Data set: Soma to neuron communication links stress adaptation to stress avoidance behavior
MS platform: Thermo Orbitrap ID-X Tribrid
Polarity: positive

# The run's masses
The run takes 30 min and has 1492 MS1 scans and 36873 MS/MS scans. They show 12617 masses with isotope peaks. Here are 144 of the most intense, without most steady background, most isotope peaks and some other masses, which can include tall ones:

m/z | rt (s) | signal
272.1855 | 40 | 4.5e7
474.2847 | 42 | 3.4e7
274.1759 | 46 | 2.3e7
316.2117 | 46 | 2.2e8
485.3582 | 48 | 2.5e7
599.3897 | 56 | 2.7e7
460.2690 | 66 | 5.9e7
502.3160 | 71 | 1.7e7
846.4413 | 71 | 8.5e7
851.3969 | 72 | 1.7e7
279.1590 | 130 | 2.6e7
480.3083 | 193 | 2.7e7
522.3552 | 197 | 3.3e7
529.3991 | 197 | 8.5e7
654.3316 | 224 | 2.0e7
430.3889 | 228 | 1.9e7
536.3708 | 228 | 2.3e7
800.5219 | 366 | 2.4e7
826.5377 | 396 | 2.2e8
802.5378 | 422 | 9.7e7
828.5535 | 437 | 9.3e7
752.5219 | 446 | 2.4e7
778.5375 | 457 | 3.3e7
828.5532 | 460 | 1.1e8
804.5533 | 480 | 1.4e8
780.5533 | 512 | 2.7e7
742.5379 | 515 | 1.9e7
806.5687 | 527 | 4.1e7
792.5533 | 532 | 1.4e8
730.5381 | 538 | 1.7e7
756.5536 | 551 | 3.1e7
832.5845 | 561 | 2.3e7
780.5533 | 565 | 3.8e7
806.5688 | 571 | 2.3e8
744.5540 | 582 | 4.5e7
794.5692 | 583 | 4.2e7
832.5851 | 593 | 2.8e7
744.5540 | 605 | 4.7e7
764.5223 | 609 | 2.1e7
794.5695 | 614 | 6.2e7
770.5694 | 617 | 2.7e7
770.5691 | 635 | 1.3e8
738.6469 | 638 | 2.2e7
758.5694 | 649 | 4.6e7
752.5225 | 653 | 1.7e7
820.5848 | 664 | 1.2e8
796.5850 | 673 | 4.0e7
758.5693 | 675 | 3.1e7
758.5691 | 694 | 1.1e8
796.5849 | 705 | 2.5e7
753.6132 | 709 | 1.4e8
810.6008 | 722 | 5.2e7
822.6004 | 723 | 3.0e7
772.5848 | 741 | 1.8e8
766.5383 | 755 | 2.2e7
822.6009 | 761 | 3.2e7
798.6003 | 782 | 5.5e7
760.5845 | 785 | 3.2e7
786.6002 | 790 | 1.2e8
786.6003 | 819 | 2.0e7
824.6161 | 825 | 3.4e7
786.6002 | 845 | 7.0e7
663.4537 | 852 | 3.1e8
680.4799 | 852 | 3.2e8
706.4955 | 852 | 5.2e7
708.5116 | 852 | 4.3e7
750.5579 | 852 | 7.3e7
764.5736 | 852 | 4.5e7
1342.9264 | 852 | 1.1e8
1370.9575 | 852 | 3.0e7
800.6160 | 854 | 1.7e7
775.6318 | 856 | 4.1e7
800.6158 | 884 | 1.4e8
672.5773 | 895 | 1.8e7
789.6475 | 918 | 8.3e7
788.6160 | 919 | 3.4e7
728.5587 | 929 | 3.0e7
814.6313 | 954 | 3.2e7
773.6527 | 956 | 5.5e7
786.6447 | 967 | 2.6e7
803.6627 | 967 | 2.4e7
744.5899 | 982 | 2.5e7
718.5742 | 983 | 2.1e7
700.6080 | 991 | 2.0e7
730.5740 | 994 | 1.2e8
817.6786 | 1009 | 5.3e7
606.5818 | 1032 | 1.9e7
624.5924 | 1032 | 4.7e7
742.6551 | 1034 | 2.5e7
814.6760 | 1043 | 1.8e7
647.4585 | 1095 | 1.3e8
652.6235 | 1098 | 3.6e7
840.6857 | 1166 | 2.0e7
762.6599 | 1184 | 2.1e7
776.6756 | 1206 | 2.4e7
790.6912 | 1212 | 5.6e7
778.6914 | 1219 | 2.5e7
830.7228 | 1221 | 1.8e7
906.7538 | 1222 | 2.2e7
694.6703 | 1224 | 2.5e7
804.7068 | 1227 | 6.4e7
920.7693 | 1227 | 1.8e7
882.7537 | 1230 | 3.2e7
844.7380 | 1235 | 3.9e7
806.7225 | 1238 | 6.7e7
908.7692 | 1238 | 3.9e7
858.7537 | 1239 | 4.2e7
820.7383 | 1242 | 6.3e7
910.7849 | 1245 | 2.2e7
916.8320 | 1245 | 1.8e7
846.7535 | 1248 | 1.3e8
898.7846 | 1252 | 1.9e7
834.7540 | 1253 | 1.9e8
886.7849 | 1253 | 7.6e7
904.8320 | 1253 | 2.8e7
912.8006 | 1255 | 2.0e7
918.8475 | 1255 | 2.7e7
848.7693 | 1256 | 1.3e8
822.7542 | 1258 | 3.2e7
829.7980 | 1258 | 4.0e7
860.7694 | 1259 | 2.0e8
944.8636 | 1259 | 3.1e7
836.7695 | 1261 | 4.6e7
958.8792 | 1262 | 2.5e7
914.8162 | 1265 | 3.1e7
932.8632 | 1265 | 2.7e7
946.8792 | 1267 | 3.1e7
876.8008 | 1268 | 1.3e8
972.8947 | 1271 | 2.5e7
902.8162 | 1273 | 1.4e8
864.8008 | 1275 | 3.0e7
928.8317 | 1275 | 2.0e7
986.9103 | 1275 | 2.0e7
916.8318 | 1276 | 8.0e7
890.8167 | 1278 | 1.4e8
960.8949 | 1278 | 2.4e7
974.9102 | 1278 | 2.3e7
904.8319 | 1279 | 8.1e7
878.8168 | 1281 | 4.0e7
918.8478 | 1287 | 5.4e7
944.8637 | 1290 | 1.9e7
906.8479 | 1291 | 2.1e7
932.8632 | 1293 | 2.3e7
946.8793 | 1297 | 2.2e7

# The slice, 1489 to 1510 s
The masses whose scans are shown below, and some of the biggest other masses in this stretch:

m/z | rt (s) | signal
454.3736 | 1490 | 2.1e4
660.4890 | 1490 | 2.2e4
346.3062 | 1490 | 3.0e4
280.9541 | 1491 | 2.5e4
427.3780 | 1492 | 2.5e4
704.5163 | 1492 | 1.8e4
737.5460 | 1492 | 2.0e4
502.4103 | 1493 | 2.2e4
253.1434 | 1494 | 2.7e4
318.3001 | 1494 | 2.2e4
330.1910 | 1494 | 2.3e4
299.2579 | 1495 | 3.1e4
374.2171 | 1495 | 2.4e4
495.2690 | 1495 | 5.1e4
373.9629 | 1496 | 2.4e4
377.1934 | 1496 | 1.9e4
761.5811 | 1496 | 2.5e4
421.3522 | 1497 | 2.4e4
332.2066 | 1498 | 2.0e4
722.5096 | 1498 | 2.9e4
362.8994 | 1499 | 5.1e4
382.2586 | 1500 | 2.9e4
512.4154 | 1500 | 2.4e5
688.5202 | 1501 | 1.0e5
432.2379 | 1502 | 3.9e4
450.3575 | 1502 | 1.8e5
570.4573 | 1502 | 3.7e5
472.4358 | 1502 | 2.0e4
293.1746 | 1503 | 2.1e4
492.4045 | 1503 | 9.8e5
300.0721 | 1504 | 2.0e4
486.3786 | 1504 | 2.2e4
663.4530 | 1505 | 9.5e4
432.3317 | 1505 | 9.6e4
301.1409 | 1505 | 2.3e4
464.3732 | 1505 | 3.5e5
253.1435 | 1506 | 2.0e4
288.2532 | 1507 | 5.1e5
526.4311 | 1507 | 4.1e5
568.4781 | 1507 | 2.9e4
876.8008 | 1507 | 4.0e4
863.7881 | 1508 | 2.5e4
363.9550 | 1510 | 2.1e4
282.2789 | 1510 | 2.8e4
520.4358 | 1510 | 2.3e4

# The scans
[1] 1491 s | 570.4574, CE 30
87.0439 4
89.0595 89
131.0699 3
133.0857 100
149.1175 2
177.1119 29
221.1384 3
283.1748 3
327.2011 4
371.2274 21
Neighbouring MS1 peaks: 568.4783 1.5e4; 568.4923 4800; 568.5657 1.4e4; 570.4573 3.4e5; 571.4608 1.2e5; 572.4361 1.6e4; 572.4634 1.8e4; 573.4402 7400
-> Ion C29H64NO9+, likely [M+NH4]+ of C29H60O9; structure open.
Structure candidates for C29H60O9 [M+NH4]+, most likely first: CCCCCCCCCCCC(C)OCCOCCOCCOCCOCCOCCOCCOCCO 0.26 | CCCCCCCCCCCCCOCCOCCOCCOCCOCCOCCOCCOCCO 0.14 | CCCCCCCCCCC(CC)OCCOCCOCCOCCOCCOCCOCCOCCO (in silico) 0.04 | CCCCCCC(CCCCCC)OCCOCCOCCOCCOCCOCCOCCOCCO (in silico) 0.03 | not listed 0.53

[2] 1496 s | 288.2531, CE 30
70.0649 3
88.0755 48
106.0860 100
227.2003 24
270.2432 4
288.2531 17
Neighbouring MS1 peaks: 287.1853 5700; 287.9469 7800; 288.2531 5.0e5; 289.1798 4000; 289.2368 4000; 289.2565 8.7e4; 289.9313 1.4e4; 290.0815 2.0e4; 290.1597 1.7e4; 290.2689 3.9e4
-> Neutral losses: H2O (water) to 270.2432. Level 2: Lauryl diethanolamide | C16H33NO3 | [M+H]+ | CCCCCCCCCCCC(=O)N(CCO)CCO Branching and double-bond position are not determined by this spectrum.

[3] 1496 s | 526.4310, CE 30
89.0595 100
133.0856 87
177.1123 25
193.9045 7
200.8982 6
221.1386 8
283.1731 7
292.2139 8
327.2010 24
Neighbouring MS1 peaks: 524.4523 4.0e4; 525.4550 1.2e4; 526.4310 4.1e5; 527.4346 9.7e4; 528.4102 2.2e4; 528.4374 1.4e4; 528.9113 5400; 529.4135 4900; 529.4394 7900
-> Ion C27H60NO8+, likely [M+NH4]+ of C27H56O8; structure open.
Structure candidates for C27H56O8 [M+NH4]+, most likely first: CCCCCCCCCCCCCOCCOCCOCCOCCOCCOCCOCCO 0.19 | CCCCCCCCCCCC(C)OCCOCCOCCOCCOCCOCCOCCO (in silico) 0.10 | not listed 0.71

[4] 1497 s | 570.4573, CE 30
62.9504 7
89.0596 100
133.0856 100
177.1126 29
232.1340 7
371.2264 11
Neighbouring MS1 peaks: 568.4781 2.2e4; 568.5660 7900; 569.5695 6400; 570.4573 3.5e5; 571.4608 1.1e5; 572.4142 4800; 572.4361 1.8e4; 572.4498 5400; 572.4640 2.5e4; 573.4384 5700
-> Fragments: 371.2264 C16H35O9+, 177.1126 C8H17O4+, 133.0856 C6H13O3+, 89.0596 C4H9O2+. Ion C29H64NO9+, likely [M+NH4]+ of C29H60O9; structure open.
Structure candidates for C29H60O9 [M+NH4]+, most likely first: CCCCCCCCCCCC(C)OCCOCCOCCOCCOCCOCCOCCOCCO 0.26 | CCCCCCCCCCCCCOCCOCCOCCOCCOCCOCCOCCOCCO 0.14 | CCCCCCCCCCC(CC)OCCOCCOCCOCCOCCOCCOCCOCCO (in silico) 0.04 | CCCCCCC(CCCCCC)OCCOCCOCCOCCOCCOCCOCCOCCO (in silico) 0.03 | not listed 0.53

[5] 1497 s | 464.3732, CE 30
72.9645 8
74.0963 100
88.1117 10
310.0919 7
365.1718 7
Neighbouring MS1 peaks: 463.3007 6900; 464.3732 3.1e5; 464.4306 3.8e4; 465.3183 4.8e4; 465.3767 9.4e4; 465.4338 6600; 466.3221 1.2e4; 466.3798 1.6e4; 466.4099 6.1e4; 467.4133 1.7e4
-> Assigned product ions: 88.1117 C5H14N+, 74.0963 C4H12N+. Composition C28H50NO4+; not identified further.

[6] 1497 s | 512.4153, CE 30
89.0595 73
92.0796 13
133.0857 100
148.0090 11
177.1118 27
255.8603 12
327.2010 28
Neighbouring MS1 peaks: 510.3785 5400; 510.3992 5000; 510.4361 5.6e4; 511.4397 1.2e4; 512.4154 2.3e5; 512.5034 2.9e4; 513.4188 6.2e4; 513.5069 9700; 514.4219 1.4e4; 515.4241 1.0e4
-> Ion C26H58NO8+, likely [M+NH4]+ of C26H54O8; structure open.

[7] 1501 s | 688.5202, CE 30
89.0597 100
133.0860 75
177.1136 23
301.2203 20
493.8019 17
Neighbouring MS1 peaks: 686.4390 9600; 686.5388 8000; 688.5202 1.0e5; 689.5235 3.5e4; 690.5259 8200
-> Assigned ions: 133.0860 C6H13O3+, 89.0597 C4H9O2+. Composition C34H74NO12+; not identified further.

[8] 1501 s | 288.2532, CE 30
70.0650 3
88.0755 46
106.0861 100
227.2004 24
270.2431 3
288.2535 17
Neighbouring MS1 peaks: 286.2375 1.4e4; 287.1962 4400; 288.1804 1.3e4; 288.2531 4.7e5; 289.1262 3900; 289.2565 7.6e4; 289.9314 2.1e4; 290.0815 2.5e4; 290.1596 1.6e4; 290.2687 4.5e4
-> Fragments: 227.2004 C14H27O2+, 106.0861 C4H12NO2+, 88.0755 C4H10NO+. [M+H]+ of Lauryl diethanolamide (C16H33NO3); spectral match. CCCCCCCCCCCC(=O)N(CCO)CCO Chain isomers are possible.

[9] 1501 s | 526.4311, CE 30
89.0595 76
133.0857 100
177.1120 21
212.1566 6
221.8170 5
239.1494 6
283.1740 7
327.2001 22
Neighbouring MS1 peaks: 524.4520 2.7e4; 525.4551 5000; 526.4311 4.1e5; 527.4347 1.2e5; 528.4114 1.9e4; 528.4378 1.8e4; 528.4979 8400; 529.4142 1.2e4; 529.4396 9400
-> Ion C27H60NO8+, likely [M+NH4]+ of C27H56O8; structure open. Class: Organooxygen compounds.
Structure candidates for C27H56O8 [M+NH4]+, most likely first: CCCCCCCCCCCCCOCCOCCOCCOCCOCCOCCOCCO 0.19 | CCCCCCCCCCCC(C)OCCOCCOCCOCCOCCOCCOCCO (in silico) 0.10 | not listed 0.71

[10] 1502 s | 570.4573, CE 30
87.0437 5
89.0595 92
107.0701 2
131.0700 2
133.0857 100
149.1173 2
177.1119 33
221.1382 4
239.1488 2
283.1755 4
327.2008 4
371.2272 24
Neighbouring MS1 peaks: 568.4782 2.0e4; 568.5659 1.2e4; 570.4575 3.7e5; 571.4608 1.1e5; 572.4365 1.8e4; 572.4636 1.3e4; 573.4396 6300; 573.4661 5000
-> Peaks explained: 177.1119 C8H17O4+, 133.0857 C6H13O3+, 89.0595 C4H9O2+. Ion C29H64NO9+, likely [M+NH4]+ of C29H60O9; structure open.
Structure candidates for C29H60O9 [M+NH4]+, most likely first: CCCCCCCCCCCC(C)OCCOCCOCCOCCOCCOCCOCCOCCO 0.26 | CCCCCCCCCCCCCOCCOCCOCCOCCOCCOCCOCCOCCO 0.14 | CCCCCCCCCCC(CC)OCCOCCOCCOCCOCCOCCOCCOCCO (in silico) 0.04 | CCCCCCC(CCCCCC)OCCOCCOCCOCCOCCOCCOCCOCCO (in silico) 0.03 | not listed 0.53

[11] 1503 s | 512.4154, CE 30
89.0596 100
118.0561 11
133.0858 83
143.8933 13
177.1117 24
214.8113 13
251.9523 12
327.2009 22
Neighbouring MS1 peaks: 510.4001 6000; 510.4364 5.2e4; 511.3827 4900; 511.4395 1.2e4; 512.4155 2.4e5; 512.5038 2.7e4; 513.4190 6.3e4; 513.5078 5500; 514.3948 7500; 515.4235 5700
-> Fragments: 133.0858 C6H13O3+, 89.0596 C4H9O2+. Ion C26H58NO8+, likely [M+NH4]+ of C26H54O8; structure open.

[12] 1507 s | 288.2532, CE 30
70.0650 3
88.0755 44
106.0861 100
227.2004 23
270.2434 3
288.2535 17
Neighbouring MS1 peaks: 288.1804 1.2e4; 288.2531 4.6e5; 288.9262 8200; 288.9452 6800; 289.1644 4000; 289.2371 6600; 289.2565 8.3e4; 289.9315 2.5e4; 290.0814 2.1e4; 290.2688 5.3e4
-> Fragments: 227.2004 C14H27O2+, 106.0861 C4H12NO2+, 88.0755 C4H10NO+, 70.0650 C4H8N+. Level 2: Lauryl diethanolamide | C16H33NO3 | [M+H]+ | CCCCCCCCCCCC(=O)N(CCO)CCO The spectrum does not place double bonds or branches.

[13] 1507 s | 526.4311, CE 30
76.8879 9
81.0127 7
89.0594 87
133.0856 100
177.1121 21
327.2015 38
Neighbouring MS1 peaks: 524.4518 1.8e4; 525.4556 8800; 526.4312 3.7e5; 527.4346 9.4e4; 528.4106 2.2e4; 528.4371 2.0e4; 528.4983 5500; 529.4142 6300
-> Ion C27H60NO8+, likely [M+NH4]+ of C27H56O8; structure open.
Structure candidates for C27H56O8 [M+NH4]+, most likely first: CCCCCCCCCCCCCOCCOCCOCCOCCOCCOCCOCCO 0.19 | CCCCCCCCCCCC(C)OCCOCCOCCOCCOCCOCCOCCO (in silico) 0.10 | not listed 0.71

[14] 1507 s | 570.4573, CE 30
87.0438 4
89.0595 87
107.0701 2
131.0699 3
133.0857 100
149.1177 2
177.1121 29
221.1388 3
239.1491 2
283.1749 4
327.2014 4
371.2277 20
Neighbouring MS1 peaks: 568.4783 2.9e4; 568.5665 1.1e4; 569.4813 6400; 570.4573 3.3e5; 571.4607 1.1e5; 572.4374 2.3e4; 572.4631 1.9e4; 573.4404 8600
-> Assigned ions: 177.1121 C8H17O4+, 133.0857 C6H13O3+, 89.0595 C4H9O2+. Ion C29H64NO9+, likely [M+NH4]+ of C29H60O9; structure open.
Structure candidates for C29H60O9 [M+NH4]+, most likely first: CCCCCCCCCCCC(C)OCCOCCOCCOCCOCCOCCOCCOCCO 0.26 | CCCCCCCCCCCCCOCCOCCOCCOCCOCCOCCOCCOCCO 0.14 | CCCCCCCCCCC(CC)OCCOCCOCCOCCOCCOCCOCCOCCO (in silico) 0.04 | CCCCCCC(CCCCCC)OCCOCCOCCOCCOCCOCCOCCOCCO (in silico) 0.03 | not listed 0.53

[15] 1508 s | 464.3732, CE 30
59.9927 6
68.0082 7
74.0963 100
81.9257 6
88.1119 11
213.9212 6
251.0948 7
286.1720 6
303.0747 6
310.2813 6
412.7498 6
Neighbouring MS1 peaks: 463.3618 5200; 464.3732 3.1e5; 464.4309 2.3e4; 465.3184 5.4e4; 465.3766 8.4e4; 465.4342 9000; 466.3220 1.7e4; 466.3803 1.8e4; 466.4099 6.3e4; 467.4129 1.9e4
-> Tentative composition C28H50NO4+.

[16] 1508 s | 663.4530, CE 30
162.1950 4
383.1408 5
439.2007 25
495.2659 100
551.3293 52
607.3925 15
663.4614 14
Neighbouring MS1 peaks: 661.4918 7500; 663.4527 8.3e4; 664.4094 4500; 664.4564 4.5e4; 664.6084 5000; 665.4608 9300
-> Fragment formulas: 495.2659 C30H40O4P+, 383.1408 C22H24O4P+. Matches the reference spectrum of Tris(2,4-di-tert-butylphenyl)phosphate. Formula C42H63O4P, ion [M+H]+, structure CC(C)(C)c1ccc(OP(=O)(Oc2ccc(C(C)(C)C)cc2C(C)(C)C)Oc2ccc(C(C)(C)C)cc2C(C)(C)C)c(C(C)(C)C)c1.

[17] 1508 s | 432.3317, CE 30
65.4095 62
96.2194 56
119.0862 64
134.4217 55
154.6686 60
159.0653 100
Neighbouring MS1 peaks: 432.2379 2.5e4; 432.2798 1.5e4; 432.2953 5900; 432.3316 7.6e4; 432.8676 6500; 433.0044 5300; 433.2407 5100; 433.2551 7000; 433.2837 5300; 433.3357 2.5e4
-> Tentative composition C23H46NO6+. This scan alone may not settle the call. Much of the strong signal is not assigned to this ion.

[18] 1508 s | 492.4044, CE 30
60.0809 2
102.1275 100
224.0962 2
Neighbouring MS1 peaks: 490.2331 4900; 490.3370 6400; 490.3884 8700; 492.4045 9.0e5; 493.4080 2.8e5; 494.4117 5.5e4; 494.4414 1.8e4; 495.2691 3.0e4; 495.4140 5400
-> Tentative composition C30H54NO4+.

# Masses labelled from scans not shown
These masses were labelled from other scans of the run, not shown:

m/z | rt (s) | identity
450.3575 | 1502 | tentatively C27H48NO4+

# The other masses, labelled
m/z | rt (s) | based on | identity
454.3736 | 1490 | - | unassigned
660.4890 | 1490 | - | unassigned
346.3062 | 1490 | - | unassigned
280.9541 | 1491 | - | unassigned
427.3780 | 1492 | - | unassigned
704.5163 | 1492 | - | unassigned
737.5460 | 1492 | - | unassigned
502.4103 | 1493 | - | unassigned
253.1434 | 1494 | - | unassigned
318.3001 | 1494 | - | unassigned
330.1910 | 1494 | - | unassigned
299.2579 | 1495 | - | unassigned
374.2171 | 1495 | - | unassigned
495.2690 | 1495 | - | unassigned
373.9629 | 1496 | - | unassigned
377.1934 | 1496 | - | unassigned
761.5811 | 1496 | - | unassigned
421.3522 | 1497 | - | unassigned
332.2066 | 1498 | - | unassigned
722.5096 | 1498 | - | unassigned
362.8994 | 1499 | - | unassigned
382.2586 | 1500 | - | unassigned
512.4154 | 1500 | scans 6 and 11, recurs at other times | probably C26H54O8 [M+NH4]+ (perhaps background, or a peak's tail)
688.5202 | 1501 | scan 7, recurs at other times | C34H74NO12+ (perhaps background, or a peak's tail)
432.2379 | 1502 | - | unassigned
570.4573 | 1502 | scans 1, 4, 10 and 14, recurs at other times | probably C29H60O9 [M+NH4]+ (perhaps background, or a peak's tail)
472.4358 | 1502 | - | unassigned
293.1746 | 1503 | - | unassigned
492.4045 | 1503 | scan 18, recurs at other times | tentatively C30H54NO4+ (perhaps background, or a peak's tail)
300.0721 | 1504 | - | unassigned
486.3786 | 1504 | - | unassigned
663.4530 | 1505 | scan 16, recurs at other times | putatively Tris(2,4-di-tert-butylphenyl)phosphate, C42H63O4P [M+H]+, usually a lab contaminant (perhaps background, or a peak's tail)
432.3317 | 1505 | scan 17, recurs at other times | tentatively C23H46NO6+ (the spectrum may be mixed) (perhaps background, or a peak's tail)
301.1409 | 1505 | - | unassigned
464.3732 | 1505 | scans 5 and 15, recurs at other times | C28H50NO4+ (perhaps background, or a peak's tail)
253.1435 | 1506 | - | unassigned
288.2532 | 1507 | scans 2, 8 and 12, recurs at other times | putatively Lauryl diethanolamide or an isomer, C16H33NO3 [M+H]+, usually a lab contaminant (perhaps background, or a peak's tail)
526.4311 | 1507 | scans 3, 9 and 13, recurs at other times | probably C27H56O8 [M+NH4]+ (perhaps background, or a peak's tail)
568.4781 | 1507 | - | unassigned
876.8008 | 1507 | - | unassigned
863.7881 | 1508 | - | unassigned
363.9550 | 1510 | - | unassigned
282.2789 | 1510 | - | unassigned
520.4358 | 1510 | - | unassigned